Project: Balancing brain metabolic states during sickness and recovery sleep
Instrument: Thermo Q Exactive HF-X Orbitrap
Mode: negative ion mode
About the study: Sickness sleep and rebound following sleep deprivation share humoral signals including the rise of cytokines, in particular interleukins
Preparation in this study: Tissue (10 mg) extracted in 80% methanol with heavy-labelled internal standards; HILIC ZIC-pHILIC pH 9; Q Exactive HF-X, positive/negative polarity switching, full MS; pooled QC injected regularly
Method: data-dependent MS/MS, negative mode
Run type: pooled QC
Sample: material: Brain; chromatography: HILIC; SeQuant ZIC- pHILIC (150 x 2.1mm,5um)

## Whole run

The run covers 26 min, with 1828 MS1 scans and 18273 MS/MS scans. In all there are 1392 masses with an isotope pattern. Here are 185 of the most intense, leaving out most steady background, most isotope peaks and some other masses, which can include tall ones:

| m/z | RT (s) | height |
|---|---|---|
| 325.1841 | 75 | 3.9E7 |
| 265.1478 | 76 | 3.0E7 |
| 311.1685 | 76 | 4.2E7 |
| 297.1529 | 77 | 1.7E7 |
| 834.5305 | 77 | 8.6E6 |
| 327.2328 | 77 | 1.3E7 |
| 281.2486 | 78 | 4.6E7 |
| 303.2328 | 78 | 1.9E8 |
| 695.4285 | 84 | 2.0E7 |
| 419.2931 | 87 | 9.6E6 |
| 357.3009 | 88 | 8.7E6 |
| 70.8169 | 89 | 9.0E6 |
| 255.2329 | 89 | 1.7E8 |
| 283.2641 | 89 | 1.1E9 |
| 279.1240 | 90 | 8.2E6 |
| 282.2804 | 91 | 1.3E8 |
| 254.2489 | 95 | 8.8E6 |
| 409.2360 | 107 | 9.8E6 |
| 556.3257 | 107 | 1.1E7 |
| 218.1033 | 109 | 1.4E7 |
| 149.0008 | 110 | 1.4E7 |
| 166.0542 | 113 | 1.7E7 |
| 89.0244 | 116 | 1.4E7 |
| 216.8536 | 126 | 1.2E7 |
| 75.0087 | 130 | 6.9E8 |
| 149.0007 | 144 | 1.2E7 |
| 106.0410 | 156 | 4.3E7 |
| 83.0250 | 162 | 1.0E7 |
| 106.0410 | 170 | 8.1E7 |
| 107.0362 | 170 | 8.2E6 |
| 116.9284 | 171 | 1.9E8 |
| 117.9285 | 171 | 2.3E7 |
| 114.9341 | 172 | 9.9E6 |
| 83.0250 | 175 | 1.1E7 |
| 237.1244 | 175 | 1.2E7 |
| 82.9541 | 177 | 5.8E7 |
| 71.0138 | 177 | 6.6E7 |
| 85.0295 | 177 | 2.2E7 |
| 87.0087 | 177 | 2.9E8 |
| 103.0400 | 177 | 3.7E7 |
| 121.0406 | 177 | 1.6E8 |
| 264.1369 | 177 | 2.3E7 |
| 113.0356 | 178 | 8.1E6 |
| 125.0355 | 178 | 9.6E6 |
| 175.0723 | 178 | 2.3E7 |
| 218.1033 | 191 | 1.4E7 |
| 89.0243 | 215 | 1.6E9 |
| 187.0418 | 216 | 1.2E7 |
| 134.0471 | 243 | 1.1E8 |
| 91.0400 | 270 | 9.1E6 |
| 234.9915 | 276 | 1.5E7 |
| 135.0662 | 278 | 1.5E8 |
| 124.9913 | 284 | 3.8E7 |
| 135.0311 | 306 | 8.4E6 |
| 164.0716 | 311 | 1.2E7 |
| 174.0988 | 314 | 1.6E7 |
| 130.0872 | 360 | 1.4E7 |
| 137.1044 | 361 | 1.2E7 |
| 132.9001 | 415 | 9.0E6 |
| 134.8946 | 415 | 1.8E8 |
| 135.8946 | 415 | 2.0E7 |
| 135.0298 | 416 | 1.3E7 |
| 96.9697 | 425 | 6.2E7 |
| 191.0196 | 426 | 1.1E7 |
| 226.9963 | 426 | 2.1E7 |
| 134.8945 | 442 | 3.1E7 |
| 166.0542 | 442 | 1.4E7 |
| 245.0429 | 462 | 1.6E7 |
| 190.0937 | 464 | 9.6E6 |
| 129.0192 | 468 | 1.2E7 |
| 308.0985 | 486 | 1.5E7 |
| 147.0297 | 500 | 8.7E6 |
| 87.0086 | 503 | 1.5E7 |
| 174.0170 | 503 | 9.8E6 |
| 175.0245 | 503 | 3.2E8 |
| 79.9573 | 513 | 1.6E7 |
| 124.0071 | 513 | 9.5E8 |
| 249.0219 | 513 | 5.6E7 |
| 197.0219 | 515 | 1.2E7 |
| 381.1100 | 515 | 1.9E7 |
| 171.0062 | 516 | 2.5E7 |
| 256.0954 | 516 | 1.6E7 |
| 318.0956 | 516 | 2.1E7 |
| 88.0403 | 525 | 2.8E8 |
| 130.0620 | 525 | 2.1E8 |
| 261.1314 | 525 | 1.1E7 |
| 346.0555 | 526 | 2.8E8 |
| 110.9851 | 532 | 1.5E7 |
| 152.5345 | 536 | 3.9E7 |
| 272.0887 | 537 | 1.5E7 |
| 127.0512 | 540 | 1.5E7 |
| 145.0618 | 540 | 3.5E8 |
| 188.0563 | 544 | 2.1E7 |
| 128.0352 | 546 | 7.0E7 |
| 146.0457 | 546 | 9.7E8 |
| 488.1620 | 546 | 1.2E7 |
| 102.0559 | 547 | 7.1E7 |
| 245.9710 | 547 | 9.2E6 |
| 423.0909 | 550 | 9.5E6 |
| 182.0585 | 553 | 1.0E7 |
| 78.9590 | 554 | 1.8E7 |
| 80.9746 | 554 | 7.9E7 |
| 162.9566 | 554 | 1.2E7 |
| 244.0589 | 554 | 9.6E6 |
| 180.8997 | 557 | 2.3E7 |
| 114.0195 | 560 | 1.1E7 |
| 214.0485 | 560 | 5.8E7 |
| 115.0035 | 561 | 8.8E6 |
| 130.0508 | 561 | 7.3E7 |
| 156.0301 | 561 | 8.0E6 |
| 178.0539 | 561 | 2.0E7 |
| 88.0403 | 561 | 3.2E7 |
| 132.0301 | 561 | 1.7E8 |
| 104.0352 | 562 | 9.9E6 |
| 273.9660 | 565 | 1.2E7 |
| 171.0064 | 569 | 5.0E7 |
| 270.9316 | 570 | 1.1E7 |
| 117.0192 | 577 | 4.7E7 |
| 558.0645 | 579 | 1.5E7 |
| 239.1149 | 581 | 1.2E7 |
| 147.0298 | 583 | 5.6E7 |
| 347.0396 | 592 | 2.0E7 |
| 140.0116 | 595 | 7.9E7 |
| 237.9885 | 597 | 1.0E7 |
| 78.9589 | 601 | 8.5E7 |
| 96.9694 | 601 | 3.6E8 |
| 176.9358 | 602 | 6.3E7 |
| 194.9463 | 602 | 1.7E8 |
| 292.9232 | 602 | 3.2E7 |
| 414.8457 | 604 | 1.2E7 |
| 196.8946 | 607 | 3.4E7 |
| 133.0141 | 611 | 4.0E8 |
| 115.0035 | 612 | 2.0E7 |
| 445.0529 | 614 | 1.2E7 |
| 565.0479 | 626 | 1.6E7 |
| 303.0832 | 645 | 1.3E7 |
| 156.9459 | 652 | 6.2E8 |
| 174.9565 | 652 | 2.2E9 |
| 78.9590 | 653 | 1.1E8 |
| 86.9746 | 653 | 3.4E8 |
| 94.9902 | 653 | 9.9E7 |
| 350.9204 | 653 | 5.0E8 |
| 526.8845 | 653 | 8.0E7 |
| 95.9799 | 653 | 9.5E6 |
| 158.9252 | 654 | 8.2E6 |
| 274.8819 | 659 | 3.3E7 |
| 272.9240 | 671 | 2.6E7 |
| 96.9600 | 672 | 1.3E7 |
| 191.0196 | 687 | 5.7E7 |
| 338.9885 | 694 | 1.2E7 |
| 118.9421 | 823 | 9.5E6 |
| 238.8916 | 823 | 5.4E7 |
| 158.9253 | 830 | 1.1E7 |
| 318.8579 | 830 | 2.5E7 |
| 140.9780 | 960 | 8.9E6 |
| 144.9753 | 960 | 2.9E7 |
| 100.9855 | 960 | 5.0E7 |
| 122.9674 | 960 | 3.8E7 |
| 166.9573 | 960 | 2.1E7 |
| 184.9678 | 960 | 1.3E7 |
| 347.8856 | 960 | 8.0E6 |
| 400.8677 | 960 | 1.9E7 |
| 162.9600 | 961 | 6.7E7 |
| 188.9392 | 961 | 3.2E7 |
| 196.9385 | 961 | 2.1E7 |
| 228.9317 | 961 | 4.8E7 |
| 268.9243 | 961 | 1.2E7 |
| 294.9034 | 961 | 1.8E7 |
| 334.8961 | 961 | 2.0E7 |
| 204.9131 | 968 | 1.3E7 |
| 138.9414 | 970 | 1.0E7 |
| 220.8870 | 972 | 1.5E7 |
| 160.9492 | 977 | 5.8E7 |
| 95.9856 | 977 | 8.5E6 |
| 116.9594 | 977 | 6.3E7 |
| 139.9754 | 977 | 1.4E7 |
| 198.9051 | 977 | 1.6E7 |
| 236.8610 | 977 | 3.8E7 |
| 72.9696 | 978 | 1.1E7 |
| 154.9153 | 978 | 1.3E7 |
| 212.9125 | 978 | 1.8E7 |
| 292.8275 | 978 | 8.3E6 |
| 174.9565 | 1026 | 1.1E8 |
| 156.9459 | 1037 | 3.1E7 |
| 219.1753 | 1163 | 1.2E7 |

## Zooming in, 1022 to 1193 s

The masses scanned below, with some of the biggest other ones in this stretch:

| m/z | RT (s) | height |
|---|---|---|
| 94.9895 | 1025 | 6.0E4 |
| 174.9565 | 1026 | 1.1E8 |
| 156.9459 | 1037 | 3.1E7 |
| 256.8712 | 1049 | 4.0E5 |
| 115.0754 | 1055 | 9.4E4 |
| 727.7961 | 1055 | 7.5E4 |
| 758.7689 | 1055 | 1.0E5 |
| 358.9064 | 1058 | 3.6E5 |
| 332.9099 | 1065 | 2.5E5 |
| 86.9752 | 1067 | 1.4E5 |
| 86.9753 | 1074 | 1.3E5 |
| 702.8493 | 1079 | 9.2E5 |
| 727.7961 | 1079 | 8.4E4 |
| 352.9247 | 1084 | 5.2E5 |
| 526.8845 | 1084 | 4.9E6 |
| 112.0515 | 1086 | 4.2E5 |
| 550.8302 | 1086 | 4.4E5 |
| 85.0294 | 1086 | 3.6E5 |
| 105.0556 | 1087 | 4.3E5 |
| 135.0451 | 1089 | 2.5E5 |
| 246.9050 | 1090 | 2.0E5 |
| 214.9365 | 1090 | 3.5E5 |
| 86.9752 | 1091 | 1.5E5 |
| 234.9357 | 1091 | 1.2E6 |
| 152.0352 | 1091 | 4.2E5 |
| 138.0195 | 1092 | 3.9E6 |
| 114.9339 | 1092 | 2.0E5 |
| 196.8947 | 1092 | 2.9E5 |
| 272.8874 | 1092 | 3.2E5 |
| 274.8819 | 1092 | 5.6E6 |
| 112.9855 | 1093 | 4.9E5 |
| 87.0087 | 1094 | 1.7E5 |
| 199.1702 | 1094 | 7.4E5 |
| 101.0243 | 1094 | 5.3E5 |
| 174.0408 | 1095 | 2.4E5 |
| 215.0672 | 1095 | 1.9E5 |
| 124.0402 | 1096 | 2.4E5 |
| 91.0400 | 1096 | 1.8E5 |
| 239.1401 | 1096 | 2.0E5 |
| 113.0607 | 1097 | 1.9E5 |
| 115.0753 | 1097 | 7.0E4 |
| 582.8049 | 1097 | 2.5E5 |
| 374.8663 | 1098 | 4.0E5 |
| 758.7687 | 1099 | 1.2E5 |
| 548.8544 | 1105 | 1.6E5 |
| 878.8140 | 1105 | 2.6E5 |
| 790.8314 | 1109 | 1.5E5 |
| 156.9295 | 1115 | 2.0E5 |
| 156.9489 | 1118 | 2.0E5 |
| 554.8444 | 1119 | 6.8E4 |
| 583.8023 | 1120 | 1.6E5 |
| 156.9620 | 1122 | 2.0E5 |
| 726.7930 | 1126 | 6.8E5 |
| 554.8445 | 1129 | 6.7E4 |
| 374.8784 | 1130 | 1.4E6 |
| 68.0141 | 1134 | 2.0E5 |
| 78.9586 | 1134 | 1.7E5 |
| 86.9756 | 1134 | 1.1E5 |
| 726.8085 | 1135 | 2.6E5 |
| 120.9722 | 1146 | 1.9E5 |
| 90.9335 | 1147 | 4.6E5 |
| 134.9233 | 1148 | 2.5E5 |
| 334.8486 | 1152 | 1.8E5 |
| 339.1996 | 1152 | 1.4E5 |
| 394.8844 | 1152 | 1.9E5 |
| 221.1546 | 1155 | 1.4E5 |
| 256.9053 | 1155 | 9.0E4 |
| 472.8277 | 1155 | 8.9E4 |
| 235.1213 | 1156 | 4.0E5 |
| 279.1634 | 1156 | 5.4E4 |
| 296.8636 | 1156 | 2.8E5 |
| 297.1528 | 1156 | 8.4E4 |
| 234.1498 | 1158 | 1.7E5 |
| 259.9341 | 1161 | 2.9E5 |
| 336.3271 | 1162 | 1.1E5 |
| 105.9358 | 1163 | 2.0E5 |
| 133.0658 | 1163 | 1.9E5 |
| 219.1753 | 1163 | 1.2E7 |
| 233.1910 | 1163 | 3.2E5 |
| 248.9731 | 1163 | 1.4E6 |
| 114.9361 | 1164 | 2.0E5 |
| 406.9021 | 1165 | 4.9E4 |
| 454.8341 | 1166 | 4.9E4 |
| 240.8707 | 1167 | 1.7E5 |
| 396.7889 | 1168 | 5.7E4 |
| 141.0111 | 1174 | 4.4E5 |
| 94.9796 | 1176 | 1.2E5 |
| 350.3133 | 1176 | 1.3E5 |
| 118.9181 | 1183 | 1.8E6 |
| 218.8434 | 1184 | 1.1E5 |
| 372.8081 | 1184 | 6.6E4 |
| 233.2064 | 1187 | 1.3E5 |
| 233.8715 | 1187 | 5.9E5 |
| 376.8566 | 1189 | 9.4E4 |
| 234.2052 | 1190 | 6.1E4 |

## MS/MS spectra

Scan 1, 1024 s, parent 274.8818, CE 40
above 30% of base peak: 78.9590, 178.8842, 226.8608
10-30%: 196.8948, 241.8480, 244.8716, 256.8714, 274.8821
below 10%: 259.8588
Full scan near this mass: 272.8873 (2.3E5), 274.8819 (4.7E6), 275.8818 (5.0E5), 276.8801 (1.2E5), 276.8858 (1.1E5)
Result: Likely inorganic or metal-containing ion. Confidence 0.80.

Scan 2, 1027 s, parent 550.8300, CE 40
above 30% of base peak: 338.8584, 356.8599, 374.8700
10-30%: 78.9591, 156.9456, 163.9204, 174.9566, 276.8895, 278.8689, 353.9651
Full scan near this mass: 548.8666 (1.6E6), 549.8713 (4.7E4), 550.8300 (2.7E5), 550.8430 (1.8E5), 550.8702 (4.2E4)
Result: Likely inorganic or metal-containing ion. Confidence 0.80.

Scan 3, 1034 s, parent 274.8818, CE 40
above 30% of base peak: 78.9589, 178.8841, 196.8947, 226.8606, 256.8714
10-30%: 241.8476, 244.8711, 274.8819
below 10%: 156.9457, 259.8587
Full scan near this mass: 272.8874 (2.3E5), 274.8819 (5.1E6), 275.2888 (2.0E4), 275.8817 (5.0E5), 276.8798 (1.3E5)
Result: Likely inorganic or metal-containing ion. Confidence 0.80.

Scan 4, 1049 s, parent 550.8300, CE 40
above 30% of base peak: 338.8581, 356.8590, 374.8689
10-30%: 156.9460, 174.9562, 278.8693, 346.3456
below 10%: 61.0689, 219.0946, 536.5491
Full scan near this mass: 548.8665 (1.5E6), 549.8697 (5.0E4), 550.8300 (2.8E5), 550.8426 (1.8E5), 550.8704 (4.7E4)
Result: Likely inorganic or metal-containing ion. Confidence 0.80.

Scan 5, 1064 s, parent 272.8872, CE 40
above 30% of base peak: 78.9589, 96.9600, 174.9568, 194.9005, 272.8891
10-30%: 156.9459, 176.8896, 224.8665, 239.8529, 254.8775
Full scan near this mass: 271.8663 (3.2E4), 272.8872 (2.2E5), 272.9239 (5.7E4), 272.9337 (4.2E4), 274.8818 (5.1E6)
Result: Likely inorganic or metal-containing ion. Confidence 0.80.

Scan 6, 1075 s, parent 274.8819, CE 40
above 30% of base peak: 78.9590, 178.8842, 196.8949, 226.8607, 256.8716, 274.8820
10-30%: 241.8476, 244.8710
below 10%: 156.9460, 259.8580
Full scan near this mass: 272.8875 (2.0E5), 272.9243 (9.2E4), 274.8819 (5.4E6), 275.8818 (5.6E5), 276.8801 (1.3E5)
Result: Likely inorganic or metal-containing ion. Confidence 0.80.

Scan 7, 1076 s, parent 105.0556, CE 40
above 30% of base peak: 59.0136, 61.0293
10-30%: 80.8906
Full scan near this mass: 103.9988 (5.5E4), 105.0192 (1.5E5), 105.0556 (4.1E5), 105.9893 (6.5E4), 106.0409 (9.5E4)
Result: Likely formula C4H10O3 ([M-H]-, ion C4H9O3-). Confidence 0.96.
Annotated peaks: m/z 61.0293 C2H5O2- (C2H4O lost); m/z 59.0136 C2H3O2- (C2H6O lost)
Possible structures for C4H10O3 [M-H]- (probability): 0.41 Diethylene glycol, OCCOCCO; 0.14 2-hydroperoxybutan-1-ol, CCC(CO)OO; 0.12 1-Deoxy-threitol, CC(O)C(O)CO; 0.33 none of these

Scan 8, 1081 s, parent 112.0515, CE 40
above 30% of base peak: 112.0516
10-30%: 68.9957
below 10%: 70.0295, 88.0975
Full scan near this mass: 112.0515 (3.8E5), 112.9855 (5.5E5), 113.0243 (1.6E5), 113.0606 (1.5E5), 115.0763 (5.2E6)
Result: Likely formula C4H7N3O ([M-H]-, ion C4H6N3O-).

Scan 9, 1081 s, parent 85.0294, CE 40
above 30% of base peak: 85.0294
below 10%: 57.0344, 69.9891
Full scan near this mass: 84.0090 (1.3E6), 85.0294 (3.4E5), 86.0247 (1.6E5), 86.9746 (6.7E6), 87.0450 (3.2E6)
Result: Ion formula C4H5O2-; adduct and structure open. Another ion of the same compound would help confirm this. Confidence 0.98.
Annotated peaks: m/z 85.0294 C4H5O2- (precursor); m/z 57.0344 C3H5O- (CO lost)

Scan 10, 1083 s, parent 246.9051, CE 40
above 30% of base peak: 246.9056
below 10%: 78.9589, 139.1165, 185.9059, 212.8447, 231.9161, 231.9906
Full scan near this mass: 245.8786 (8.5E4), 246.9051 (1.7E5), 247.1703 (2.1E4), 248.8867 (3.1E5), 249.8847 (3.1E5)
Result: Likely inorganic or metal-containing ion. Confidence 0.65.

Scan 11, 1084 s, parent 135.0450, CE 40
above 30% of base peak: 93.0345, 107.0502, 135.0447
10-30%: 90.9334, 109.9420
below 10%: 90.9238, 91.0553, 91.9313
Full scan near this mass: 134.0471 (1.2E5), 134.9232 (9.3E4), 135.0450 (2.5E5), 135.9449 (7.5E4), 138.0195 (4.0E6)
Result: Likely formula C8H8O2 ([M-H]-, ion C8H7O2-). Confidence 0.98.
Annotated peaks: m/z 135.0447 C8H7O2- (precursor); m/z 107.0502 C7H7O- (CO lost); m/z 93.0345 C6H5O- (C2H2O lost); m/z 91.0553 C7H7- (CO2 lost)
Possible structures for C8H8O2 [M-H]- (probability): 0.13 Phenylacetic acid, O=C(O)Cc1ccccc1; 0.13 2-Hydroxyacetophenone, O=C(CO)c1ccccc1; 0.06 2'-Hydroxyacetophenone, CC(=O)c1ccccc1O; 0.04 3-Hydroxyacetophenone, CC(=O)c1cccc(O)c1; 0.03 Methyl benzoate, COC(=O)c1ccccc1; 0.61 none of these

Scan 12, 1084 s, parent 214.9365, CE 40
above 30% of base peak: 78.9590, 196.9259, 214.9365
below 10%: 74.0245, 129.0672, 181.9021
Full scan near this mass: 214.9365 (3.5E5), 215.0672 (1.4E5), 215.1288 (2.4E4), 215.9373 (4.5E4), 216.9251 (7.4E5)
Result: Likely inorganic or metal-containing ion. Confidence 0.80.

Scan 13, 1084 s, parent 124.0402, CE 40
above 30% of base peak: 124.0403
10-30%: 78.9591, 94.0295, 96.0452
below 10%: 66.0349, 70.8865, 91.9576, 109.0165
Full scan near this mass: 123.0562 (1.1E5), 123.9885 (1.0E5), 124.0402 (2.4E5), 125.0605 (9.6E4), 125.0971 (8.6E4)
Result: Ion formula C6H6NO2-; adduct and structure open. Confidence 1.00.
Annotated peaks: m/z 124.0403 C6H6NO2- (precursor); m/z 109.0165 C5H3NO2-•; m/z 96.0452 C5H6NO- (CO lost); m/z 94.0295 C5H4NO- (CH2O lost); m/z 66.0349 C4H4N- (C2H2O2 lost)

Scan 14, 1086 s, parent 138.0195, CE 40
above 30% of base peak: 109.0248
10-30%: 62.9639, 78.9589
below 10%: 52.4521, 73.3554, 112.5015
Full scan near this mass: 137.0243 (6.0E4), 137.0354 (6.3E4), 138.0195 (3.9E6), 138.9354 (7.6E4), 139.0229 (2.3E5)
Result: Likely formula C6H5NO3 ([M-H]-, ion C6H4NO3-). Much of the strong signal is not assigned to this ion.

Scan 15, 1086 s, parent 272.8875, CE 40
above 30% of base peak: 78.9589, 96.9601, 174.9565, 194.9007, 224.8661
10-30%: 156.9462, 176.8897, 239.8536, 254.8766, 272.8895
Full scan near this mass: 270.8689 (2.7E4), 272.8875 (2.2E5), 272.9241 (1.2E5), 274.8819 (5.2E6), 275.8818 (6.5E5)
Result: Likely inorganic or metal-containing ion. Confidence 0.80.

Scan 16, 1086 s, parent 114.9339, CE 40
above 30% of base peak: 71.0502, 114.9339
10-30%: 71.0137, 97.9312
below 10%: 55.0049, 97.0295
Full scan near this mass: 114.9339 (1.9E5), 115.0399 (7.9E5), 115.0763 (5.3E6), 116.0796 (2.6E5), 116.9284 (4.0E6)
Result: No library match. No confident formula. The spectrum may be mixed.

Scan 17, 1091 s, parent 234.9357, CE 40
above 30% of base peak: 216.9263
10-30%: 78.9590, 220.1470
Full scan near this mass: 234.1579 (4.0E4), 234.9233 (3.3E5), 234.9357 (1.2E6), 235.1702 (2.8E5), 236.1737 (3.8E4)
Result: Likely inorganic or metal-containing ion. Confidence 0.80.

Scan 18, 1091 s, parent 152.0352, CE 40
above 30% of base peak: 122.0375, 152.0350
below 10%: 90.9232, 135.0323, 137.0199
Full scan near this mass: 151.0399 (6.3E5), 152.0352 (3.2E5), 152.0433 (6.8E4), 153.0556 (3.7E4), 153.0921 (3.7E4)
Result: Likely formula C7H7NO3 ([M-H]-, ion C7H6NO3-).

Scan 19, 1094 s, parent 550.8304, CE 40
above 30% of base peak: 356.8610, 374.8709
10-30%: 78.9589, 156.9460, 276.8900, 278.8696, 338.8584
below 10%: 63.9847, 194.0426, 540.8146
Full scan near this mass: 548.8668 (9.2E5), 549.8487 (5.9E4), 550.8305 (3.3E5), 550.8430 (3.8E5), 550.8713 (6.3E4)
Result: Likely inorganic or metal-containing ion. Confidence 0.80. The spectrum may be mixed.

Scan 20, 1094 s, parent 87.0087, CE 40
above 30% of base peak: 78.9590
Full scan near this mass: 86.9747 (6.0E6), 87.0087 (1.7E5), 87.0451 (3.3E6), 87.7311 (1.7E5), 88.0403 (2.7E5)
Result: Tentative composition C3H3O3-. Much of the strong signal is not assigned to this ion. The spectrum may be mixed.

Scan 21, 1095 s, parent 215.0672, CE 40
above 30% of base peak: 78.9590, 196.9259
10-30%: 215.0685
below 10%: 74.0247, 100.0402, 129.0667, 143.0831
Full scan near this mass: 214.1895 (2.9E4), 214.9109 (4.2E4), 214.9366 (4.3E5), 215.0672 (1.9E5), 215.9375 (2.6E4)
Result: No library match. No confident formula. The spectrum may be mixed.

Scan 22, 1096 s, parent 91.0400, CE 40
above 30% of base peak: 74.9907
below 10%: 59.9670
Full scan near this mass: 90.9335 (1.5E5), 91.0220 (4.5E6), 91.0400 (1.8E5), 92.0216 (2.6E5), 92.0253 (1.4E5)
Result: Likely formula C3H8O3 ([M-H]-, ion C3H7O3-). Much of the strong signal is not assigned to this ion. The spectrum may be mixed.

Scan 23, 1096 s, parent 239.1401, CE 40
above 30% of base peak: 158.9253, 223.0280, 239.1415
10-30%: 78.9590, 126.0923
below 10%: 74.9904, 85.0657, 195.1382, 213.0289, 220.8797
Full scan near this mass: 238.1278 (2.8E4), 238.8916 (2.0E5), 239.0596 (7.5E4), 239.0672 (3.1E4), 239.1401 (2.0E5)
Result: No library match. No confident formula. The spectrum may be mixed.

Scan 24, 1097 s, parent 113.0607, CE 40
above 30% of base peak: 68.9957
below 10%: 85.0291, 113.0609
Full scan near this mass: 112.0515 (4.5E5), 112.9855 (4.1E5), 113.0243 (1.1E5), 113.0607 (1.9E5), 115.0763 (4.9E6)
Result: Likely formula C6H10O2 ([M-H]-, ion C6H9O2-). Much of the strong signal is not assigned to this ion. The spectrum may be mixed.

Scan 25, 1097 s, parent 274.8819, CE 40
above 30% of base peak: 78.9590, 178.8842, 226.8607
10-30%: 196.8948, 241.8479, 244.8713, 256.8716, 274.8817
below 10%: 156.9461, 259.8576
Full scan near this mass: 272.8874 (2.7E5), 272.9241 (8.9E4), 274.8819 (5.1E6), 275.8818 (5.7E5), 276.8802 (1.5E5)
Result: Likely inorganic or metal-containing ion. Confidence 0.80.

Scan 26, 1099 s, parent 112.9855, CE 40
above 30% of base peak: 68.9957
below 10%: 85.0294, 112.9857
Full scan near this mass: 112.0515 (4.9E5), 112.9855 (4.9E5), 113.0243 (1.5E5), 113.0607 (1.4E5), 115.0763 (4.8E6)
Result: Tentatively Trifluoroacetic acid, O=C(O)C(F)(F)F or a related isomer (C2HF3O2, [M-H]-). Confidence 0.52.
Annotated peaks: m/z 112.9857 C2F3O2- (precursor); m/z 68.9957 CF3- (CO2 lost)
Possible structures for C2HF3O2 [M-H]- (probability): 0.49 Trifluoroacetic acid, O=C(O)C(F)(F)F; 0.51 none of these

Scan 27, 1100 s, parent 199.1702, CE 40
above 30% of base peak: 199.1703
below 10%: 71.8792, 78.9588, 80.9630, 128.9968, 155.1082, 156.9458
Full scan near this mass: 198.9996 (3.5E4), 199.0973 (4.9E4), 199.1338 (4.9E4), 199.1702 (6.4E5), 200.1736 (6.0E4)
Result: Likely formula C12H24O2 ([M-H]-, ion C12H23O2-).

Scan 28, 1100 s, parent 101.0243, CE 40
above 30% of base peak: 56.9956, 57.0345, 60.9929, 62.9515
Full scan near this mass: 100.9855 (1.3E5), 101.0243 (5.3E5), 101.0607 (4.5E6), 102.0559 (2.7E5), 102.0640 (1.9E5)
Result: Ion formula C4H5O3-; adduct and structure open. The spectrum may be mixed.

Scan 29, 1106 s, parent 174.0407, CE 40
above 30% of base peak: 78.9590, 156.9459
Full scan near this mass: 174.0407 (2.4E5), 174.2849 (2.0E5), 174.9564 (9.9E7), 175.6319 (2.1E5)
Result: Tentative composition C6H8NO5-. Much of the strong signal is not assigned to this ion. The spectrum may be mixed.

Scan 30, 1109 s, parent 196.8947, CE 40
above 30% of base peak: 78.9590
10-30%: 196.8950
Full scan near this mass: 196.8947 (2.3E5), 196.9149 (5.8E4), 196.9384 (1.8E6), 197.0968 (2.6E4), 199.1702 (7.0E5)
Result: Likely inorganic or metal-containing ion. Confidence 0.80. The spectrum may be mixed.

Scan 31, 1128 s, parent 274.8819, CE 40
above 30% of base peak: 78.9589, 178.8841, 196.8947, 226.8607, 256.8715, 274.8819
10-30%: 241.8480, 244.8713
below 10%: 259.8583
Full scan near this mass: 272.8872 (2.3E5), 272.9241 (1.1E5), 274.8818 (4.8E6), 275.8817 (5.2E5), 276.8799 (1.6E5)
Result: Likely inorganic or metal-containing ion. Confidence 0.80.

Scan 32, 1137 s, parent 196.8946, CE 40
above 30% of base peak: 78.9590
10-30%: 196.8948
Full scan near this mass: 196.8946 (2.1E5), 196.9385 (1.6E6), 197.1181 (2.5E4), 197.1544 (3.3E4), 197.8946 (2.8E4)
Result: Likely inorganic or metal-containing ion. Confidence 0.80. The spectrum may be mixed.

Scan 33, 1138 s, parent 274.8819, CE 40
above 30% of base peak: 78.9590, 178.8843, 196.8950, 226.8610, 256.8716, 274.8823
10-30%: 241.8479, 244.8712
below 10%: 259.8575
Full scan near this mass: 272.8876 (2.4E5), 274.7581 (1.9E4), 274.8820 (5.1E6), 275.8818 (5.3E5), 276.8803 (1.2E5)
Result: Likely inorganic or metal-containing ion. Confidence 0.80.

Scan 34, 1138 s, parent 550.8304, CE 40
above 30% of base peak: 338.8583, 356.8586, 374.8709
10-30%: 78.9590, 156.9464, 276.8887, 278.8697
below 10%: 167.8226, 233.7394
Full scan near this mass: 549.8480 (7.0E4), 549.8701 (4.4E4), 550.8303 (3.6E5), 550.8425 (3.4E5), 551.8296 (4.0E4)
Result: Likely inorganic or metal-containing ion. Confidence 0.80. The spectrum may be mixed.

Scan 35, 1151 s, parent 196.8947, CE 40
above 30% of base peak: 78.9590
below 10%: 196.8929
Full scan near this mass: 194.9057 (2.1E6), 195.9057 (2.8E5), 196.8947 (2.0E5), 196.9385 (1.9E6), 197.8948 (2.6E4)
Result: Likely inorganic or metal-containing ion. Confidence 0.80. The spectrum may be mixed.

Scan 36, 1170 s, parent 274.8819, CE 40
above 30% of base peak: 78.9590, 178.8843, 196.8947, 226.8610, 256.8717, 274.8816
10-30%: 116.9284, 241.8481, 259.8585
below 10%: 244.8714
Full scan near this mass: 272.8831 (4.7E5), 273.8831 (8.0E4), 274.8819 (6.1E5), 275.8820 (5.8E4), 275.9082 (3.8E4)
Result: Likely inorganic or metal-containing ion. Confidence 0.80.

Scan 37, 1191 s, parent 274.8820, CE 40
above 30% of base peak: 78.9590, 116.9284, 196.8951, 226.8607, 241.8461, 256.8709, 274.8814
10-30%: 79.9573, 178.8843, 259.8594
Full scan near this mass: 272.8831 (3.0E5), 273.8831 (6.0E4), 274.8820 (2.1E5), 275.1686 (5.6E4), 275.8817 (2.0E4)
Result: Likely inorganic or metal-containing ion. Confidence 0.80.

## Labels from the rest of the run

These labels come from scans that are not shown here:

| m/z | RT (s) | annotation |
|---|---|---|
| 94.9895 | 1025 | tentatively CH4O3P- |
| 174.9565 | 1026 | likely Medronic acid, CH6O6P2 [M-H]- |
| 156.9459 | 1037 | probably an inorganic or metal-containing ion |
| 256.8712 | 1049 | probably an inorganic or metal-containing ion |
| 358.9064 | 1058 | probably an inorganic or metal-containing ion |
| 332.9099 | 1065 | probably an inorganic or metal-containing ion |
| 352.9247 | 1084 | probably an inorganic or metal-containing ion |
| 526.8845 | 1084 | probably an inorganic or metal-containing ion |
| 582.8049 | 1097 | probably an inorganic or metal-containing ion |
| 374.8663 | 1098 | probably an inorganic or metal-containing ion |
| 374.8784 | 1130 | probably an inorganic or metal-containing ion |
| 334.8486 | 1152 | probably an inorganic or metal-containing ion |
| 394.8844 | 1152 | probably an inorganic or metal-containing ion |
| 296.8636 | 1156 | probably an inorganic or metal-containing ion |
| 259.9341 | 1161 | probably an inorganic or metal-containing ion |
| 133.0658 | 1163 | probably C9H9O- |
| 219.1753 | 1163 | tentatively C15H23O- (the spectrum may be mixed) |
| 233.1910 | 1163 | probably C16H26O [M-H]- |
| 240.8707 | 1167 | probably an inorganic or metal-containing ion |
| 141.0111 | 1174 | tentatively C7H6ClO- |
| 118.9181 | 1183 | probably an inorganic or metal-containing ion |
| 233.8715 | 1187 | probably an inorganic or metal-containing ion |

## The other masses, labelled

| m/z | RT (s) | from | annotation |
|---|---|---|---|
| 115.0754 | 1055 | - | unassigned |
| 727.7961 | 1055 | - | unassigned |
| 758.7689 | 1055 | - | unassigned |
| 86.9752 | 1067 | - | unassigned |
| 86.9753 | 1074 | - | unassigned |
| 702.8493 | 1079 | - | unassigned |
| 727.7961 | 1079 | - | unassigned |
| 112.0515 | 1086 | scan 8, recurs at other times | probably C4H7N3O [M-H]- (perhaps background, or a peak's tail) |
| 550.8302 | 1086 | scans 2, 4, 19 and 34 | probably an inorganic or metal-containing ion |
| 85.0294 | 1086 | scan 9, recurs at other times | probably C4H5O2- (perhaps background, or a peak's tail) |
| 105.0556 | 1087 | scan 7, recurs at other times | probably C4H10O3 [M-H]- (perhaps background, or a peak's tail) |
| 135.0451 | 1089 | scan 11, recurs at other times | probably C8H8O2 [M-H]- (perhaps background, or a peak's tail) |
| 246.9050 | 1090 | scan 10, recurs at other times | probably an inorganic or metal-containing ion (perhaps background, or a peak's tail) |
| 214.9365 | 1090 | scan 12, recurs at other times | probably an inorganic or metal-containing ion (perhaps background, or a peak's tail) |
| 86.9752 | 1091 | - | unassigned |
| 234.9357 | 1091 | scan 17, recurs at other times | probably an inorganic or metal-containing ion (perhaps background, or a peak's tail) |
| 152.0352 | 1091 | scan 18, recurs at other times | probably C7H7NO3 [M-H]- (perhaps background, or a peak's tail) |
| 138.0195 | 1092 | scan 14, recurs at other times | probably C6H5NO3 [M-H]- (the spectrum may be mixed) (perhaps background, or a peak's tail) |
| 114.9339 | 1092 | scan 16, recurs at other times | unassigned (perhaps background, or a peak's tail) |
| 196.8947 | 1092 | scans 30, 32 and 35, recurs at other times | probably an inorganic or metal-containing ion (perhaps background, or a peak's tail) |
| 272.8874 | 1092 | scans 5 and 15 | probably an inorganic or metal-containing ion |
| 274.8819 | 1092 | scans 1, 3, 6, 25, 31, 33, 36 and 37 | probably an inorganic or metal-containing ion |
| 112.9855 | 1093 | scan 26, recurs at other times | tentatively Trifluoroacetic acid or an isomer, C2HF3O2 [M-H]-, usually a lab contaminant (perhaps background, or a peak's tail) |
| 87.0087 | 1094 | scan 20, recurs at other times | tentatively C3H3O3- (the spectrum may be mixed) (perhaps background, or a peak's tail) |
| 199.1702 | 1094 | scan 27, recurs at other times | probably C12H24O2 [M-H]- (perhaps background, or a peak's tail) |
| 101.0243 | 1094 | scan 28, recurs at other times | probably C4H5O3- (the spectrum may be mixed) (perhaps background, or a peak's tail) |
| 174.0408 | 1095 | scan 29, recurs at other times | tentatively C6H8NO5- (the spectrum may be mixed) (perhaps background, or a peak's tail) |
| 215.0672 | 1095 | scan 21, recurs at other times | unassigned (perhaps background, or a peak's tail) |
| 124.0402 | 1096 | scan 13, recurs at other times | C6H6NO2- (perhaps background, or a peak's tail) |
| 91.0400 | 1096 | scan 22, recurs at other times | probably C3H8O3 [M-H]- (the spectrum may be mixed) (perhaps background, or a peak's tail) |
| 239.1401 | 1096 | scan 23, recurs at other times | unassigned (perhaps background, or a peak's tail) |
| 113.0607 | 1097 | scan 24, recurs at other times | probably C6H10O2 [M-H]- (the spectrum may be mixed) (perhaps background, or a peak's tail) |
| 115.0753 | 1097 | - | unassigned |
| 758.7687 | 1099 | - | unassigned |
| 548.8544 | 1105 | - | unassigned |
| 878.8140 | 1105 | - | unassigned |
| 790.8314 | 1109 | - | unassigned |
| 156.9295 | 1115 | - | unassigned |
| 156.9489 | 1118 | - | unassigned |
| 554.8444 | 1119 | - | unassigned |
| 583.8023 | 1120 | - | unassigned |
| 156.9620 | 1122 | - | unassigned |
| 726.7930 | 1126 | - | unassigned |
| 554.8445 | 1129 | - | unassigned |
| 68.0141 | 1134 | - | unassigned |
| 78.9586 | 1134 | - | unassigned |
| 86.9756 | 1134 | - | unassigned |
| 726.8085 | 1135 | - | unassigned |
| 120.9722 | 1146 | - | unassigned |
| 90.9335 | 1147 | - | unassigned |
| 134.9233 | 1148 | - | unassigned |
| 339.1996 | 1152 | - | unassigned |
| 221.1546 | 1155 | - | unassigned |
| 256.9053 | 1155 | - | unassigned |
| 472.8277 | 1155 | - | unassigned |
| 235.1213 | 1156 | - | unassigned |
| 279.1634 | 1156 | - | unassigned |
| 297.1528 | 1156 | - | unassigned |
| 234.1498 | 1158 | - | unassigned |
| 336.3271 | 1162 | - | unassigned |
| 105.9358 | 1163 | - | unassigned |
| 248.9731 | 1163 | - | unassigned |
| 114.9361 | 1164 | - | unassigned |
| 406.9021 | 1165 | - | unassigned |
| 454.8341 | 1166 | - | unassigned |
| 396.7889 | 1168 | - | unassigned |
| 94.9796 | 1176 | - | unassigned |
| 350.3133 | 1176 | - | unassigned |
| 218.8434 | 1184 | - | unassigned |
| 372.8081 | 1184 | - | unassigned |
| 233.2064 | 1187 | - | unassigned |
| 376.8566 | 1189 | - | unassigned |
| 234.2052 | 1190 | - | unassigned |